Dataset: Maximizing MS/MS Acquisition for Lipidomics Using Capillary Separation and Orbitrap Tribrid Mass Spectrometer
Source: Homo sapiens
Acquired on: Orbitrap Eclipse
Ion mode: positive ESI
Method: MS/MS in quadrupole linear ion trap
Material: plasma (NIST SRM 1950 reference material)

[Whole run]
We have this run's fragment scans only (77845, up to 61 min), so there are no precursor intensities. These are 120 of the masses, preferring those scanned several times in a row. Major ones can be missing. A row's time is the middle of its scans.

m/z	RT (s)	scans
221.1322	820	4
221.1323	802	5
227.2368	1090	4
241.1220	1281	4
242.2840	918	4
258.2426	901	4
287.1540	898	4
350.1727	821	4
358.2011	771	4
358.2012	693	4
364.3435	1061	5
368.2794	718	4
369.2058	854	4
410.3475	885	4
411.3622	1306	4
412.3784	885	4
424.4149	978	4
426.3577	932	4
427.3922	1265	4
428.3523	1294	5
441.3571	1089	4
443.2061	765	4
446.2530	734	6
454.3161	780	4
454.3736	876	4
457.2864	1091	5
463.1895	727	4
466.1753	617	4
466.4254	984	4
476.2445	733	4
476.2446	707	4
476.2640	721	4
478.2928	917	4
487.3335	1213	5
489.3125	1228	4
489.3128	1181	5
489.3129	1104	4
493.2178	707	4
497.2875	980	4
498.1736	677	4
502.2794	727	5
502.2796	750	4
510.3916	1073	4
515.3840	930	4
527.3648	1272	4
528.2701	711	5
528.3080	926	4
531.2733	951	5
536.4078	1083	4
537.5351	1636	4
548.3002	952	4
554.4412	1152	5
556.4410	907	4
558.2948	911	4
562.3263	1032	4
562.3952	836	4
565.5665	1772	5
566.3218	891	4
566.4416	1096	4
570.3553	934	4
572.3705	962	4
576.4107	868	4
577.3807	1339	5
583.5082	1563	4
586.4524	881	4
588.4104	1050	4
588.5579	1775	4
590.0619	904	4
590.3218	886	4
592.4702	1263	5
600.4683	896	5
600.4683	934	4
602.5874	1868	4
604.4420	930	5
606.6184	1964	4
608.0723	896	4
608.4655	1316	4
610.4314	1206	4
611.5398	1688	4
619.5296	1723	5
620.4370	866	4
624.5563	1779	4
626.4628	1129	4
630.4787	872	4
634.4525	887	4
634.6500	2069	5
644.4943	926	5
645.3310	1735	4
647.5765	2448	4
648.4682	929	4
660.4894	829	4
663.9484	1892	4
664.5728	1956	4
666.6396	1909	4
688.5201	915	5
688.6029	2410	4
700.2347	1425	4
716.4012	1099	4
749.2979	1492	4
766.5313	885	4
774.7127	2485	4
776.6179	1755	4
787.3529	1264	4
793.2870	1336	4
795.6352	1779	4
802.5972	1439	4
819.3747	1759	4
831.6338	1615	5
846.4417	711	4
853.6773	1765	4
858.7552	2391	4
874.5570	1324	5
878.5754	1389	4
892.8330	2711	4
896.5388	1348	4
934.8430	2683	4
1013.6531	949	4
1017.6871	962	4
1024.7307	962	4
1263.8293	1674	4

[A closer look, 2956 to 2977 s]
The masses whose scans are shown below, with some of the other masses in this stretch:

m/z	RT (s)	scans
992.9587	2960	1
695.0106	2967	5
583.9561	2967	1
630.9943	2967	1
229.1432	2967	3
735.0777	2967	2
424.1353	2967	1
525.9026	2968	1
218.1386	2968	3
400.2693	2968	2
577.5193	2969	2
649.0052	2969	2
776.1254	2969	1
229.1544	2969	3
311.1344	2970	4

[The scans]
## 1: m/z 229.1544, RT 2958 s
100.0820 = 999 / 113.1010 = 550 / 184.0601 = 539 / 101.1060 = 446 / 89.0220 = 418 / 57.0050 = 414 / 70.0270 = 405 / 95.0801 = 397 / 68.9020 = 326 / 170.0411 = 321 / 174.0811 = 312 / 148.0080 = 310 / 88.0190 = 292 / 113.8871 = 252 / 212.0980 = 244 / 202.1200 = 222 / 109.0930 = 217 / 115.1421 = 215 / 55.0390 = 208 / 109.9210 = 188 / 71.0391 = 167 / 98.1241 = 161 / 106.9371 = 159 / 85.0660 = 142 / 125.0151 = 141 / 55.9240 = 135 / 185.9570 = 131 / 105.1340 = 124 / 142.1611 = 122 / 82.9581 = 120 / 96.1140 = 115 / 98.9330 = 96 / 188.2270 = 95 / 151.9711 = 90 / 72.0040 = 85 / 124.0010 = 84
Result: Tentative composition C11H21N2O3+. This scan alone may not settle the call. Some main peaks are unassigned, so the spectrum may be mixed.

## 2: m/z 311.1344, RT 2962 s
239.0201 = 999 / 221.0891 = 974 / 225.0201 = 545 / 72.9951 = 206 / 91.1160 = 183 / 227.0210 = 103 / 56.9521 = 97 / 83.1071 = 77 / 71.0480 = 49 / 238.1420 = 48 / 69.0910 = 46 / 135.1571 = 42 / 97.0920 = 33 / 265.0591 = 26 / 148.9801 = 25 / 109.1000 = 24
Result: Likely siloxane background ion. This scan alone may not settle the call. Estimated probability 0.93.

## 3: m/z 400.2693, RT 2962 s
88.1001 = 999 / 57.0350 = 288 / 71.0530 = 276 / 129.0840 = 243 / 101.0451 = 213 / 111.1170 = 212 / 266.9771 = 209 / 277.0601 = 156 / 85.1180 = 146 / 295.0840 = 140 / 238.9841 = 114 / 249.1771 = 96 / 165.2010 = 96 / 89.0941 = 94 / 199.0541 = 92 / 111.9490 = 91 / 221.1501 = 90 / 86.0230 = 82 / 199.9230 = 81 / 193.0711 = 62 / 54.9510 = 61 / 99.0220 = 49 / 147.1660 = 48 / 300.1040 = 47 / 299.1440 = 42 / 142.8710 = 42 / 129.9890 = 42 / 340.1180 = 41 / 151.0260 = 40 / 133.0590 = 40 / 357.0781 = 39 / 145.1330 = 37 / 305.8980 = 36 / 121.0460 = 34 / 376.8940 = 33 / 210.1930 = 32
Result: Tentative composition C21H38NO6+. Some main peaks are unassigned, so the spectrum may be mixed.

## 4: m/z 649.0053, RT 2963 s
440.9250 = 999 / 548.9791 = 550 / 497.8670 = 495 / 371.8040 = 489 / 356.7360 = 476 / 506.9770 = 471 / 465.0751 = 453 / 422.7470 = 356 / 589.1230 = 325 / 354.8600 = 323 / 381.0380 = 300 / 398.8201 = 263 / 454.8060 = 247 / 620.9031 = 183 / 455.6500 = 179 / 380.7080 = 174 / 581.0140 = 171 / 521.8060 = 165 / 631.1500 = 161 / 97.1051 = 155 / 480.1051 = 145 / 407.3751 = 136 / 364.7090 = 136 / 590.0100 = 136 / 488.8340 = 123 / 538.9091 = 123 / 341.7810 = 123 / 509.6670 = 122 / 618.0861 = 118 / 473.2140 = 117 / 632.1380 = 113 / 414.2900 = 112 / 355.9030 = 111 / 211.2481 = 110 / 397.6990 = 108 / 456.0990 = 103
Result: Likely inorganic or metal-containing ion. Estimated probability 0.65.

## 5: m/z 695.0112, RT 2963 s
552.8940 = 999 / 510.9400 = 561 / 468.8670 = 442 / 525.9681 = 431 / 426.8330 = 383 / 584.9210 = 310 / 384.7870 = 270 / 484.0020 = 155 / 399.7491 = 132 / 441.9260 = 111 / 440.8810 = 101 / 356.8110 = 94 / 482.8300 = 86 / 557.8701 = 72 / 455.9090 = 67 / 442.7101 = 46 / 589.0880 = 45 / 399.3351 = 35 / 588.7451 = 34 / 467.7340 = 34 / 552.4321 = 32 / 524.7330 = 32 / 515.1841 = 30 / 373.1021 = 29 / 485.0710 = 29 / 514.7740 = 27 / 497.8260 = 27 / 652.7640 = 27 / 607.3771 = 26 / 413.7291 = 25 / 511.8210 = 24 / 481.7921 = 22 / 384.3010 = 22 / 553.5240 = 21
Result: Likely inorganic or metal-containing ion. Estimated probability 0.65.

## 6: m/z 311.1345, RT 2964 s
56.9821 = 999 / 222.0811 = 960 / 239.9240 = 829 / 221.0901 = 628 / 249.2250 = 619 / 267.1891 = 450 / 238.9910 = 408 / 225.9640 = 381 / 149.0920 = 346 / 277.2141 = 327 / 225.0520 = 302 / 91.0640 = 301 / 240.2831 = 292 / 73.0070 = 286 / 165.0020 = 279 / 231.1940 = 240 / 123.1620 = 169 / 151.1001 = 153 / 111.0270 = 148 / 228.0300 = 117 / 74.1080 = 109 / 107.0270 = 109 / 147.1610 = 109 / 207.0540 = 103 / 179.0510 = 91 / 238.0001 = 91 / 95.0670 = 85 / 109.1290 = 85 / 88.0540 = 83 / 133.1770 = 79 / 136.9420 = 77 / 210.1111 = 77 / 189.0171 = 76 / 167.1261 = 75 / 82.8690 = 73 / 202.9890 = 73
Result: Likely siloxane background ion. This scan alone may not settle the call. Estimated probability 0.93.

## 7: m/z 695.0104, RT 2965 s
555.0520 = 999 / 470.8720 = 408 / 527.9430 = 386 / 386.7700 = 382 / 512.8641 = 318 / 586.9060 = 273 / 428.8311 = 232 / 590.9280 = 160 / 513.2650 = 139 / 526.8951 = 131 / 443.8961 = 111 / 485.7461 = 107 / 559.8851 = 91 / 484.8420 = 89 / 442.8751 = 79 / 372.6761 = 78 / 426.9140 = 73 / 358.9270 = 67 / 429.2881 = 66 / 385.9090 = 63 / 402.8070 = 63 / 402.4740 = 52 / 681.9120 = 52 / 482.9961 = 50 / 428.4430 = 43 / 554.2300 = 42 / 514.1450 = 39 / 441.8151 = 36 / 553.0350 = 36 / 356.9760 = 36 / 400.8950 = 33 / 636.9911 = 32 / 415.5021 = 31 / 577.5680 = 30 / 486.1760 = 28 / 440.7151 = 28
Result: Likely inorganic or metal-containing ion. Estimated probability 0.65.

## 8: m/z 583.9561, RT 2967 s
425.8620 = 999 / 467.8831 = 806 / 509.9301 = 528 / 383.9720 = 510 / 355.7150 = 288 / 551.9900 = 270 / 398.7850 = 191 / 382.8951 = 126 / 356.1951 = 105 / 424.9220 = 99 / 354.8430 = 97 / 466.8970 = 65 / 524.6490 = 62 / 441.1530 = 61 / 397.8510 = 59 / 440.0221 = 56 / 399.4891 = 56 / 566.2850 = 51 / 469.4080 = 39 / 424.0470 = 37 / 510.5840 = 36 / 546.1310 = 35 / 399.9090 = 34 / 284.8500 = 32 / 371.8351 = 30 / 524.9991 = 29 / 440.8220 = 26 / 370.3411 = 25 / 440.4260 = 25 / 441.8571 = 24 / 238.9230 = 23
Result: Likely inorganic or metal-containing ion. Estimated probability 0.65.

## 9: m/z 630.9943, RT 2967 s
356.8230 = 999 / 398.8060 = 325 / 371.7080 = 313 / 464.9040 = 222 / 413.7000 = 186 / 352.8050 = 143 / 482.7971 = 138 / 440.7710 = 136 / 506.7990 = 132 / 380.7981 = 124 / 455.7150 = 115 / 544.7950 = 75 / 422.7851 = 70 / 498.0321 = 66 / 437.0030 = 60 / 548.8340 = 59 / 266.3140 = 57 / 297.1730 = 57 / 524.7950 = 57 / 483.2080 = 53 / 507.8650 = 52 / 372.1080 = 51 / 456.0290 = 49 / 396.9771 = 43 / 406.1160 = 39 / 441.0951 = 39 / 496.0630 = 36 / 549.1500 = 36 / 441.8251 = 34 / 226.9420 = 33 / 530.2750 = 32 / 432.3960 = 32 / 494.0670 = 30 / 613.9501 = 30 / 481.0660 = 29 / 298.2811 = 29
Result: Likely inorganic or metal-containing ion. Estimated probability 0.65.

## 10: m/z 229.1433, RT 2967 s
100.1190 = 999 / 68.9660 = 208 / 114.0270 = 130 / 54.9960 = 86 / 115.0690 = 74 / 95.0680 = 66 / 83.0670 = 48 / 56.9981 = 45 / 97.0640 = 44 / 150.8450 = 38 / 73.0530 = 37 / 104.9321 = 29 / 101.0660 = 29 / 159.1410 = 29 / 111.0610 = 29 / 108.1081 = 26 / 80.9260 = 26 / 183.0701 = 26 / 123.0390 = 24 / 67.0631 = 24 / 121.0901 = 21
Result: Tentative composition C12H21O4+. Another ion of the same compound would help confirm this. Some main peaks are unassigned, so the spectrum may be mixed.

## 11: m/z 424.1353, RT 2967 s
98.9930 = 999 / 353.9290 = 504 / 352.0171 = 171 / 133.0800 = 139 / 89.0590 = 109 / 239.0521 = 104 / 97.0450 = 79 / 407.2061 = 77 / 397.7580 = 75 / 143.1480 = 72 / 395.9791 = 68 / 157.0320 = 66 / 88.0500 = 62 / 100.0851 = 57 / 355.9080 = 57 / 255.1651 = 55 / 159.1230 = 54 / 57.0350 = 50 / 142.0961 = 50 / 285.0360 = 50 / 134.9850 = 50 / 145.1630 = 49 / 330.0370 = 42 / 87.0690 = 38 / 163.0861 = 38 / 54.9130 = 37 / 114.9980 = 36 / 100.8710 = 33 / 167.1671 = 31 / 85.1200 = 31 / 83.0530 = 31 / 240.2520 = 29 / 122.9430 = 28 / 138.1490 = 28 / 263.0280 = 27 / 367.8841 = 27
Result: No annotation.

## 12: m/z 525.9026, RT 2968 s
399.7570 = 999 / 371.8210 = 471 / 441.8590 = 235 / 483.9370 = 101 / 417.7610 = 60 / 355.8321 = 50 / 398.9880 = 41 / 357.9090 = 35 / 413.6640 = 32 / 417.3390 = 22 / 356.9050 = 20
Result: Likely inorganic or metal-containing ion. Estimated probability 0.65.

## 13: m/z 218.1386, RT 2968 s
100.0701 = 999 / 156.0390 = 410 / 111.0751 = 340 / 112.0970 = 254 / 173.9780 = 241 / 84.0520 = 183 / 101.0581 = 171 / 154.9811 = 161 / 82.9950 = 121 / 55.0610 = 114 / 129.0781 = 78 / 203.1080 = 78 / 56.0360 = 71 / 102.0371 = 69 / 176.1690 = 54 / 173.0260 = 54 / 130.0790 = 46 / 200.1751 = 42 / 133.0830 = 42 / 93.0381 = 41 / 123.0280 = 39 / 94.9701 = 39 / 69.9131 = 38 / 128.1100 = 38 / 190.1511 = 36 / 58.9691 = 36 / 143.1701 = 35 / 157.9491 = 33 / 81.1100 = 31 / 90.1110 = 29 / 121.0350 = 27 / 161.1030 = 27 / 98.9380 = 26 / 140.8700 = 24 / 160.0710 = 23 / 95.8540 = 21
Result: Tentative composition C10H20NO4+. Some main peaks are unassigned, so the spectrum may be mixed.

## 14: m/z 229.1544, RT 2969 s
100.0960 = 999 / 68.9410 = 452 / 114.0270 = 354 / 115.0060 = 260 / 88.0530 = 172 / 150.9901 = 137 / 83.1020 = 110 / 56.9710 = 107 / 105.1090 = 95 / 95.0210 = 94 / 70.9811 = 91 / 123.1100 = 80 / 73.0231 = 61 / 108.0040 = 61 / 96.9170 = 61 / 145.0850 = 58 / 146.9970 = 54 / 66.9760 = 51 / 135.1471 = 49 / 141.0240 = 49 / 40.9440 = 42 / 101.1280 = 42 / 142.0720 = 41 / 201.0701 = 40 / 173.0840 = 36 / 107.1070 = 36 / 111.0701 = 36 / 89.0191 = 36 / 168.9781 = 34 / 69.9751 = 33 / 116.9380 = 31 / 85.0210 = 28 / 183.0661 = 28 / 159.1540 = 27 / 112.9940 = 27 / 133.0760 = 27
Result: Tentative composition C11H21N2O3+. This scan alone may not settle the call.

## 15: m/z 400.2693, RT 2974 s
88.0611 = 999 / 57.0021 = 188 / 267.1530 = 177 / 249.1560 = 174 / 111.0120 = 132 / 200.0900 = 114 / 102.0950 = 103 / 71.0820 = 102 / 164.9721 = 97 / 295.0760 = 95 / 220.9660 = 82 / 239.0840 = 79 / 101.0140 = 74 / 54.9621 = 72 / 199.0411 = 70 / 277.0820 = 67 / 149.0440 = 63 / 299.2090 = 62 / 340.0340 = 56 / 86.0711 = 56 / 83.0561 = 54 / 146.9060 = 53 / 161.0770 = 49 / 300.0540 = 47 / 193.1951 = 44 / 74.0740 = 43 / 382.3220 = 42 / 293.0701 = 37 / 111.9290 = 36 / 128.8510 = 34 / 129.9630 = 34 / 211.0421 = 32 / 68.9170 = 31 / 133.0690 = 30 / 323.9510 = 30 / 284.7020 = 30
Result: Tentative composition C21H38NO6+. This scan alone may not settle the call.

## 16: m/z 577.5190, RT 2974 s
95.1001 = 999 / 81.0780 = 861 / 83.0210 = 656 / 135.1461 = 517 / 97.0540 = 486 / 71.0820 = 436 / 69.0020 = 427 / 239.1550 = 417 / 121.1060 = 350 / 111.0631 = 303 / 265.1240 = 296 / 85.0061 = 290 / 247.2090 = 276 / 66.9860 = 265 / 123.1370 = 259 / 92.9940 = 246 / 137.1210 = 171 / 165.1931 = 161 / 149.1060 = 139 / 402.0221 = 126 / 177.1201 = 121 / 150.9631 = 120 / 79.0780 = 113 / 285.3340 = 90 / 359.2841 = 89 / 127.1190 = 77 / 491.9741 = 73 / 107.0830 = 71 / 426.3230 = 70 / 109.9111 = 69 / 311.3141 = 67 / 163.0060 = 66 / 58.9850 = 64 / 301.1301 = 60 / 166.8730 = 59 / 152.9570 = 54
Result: Tentative composition C37H69O4+.

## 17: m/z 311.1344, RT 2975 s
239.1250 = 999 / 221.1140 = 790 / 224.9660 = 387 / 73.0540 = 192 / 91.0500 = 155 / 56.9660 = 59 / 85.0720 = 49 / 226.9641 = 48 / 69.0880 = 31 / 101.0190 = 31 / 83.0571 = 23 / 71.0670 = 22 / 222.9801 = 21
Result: Likely siloxane background ion. This scan alone may not settle the call. Estimated probability 0.93.

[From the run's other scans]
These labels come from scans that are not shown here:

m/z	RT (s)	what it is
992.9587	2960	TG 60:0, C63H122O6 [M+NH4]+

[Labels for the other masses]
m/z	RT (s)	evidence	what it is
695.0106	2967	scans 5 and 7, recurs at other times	probably an inorganic or metal-containing ion (perhaps background, or a peak's tail)
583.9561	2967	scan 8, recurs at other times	probably an inorganic or metal-containing ion (perhaps background, or a peak's tail)
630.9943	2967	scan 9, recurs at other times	probably an inorganic or metal-containing ion (perhaps background, or a peak's tail)
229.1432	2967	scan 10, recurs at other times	tentatively C12H21O4+ (the spectrum may be mixed) (perhaps background, or a peak's tail)
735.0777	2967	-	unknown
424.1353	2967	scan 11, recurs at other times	unknown (perhaps background, or a peak's tail)
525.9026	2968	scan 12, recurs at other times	probably an inorganic or metal-containing ion (perhaps background, or a peak's tail)
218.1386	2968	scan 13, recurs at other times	tentatively C10H20NO4+ (the spectrum may be mixed) (perhaps background, or a peak's tail)
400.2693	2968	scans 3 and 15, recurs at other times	tentatively C21H38NO6+ (the spectrum may be mixed) (perhaps background, or a peak's tail)
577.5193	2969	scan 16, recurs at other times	tentatively C37H69O4+ (perhaps background, or a peak's tail)
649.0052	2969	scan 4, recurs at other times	probably an inorganic or metal-containing ion (perhaps background, or a peak's tail)
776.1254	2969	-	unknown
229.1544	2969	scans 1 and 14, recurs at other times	tentatively C11H21N2O3+ (the spectrum may be mixed) (perhaps background, or a peak's tail)
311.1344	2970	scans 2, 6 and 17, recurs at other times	probably a siloxane background ion (perhaps background, or a peak's tail)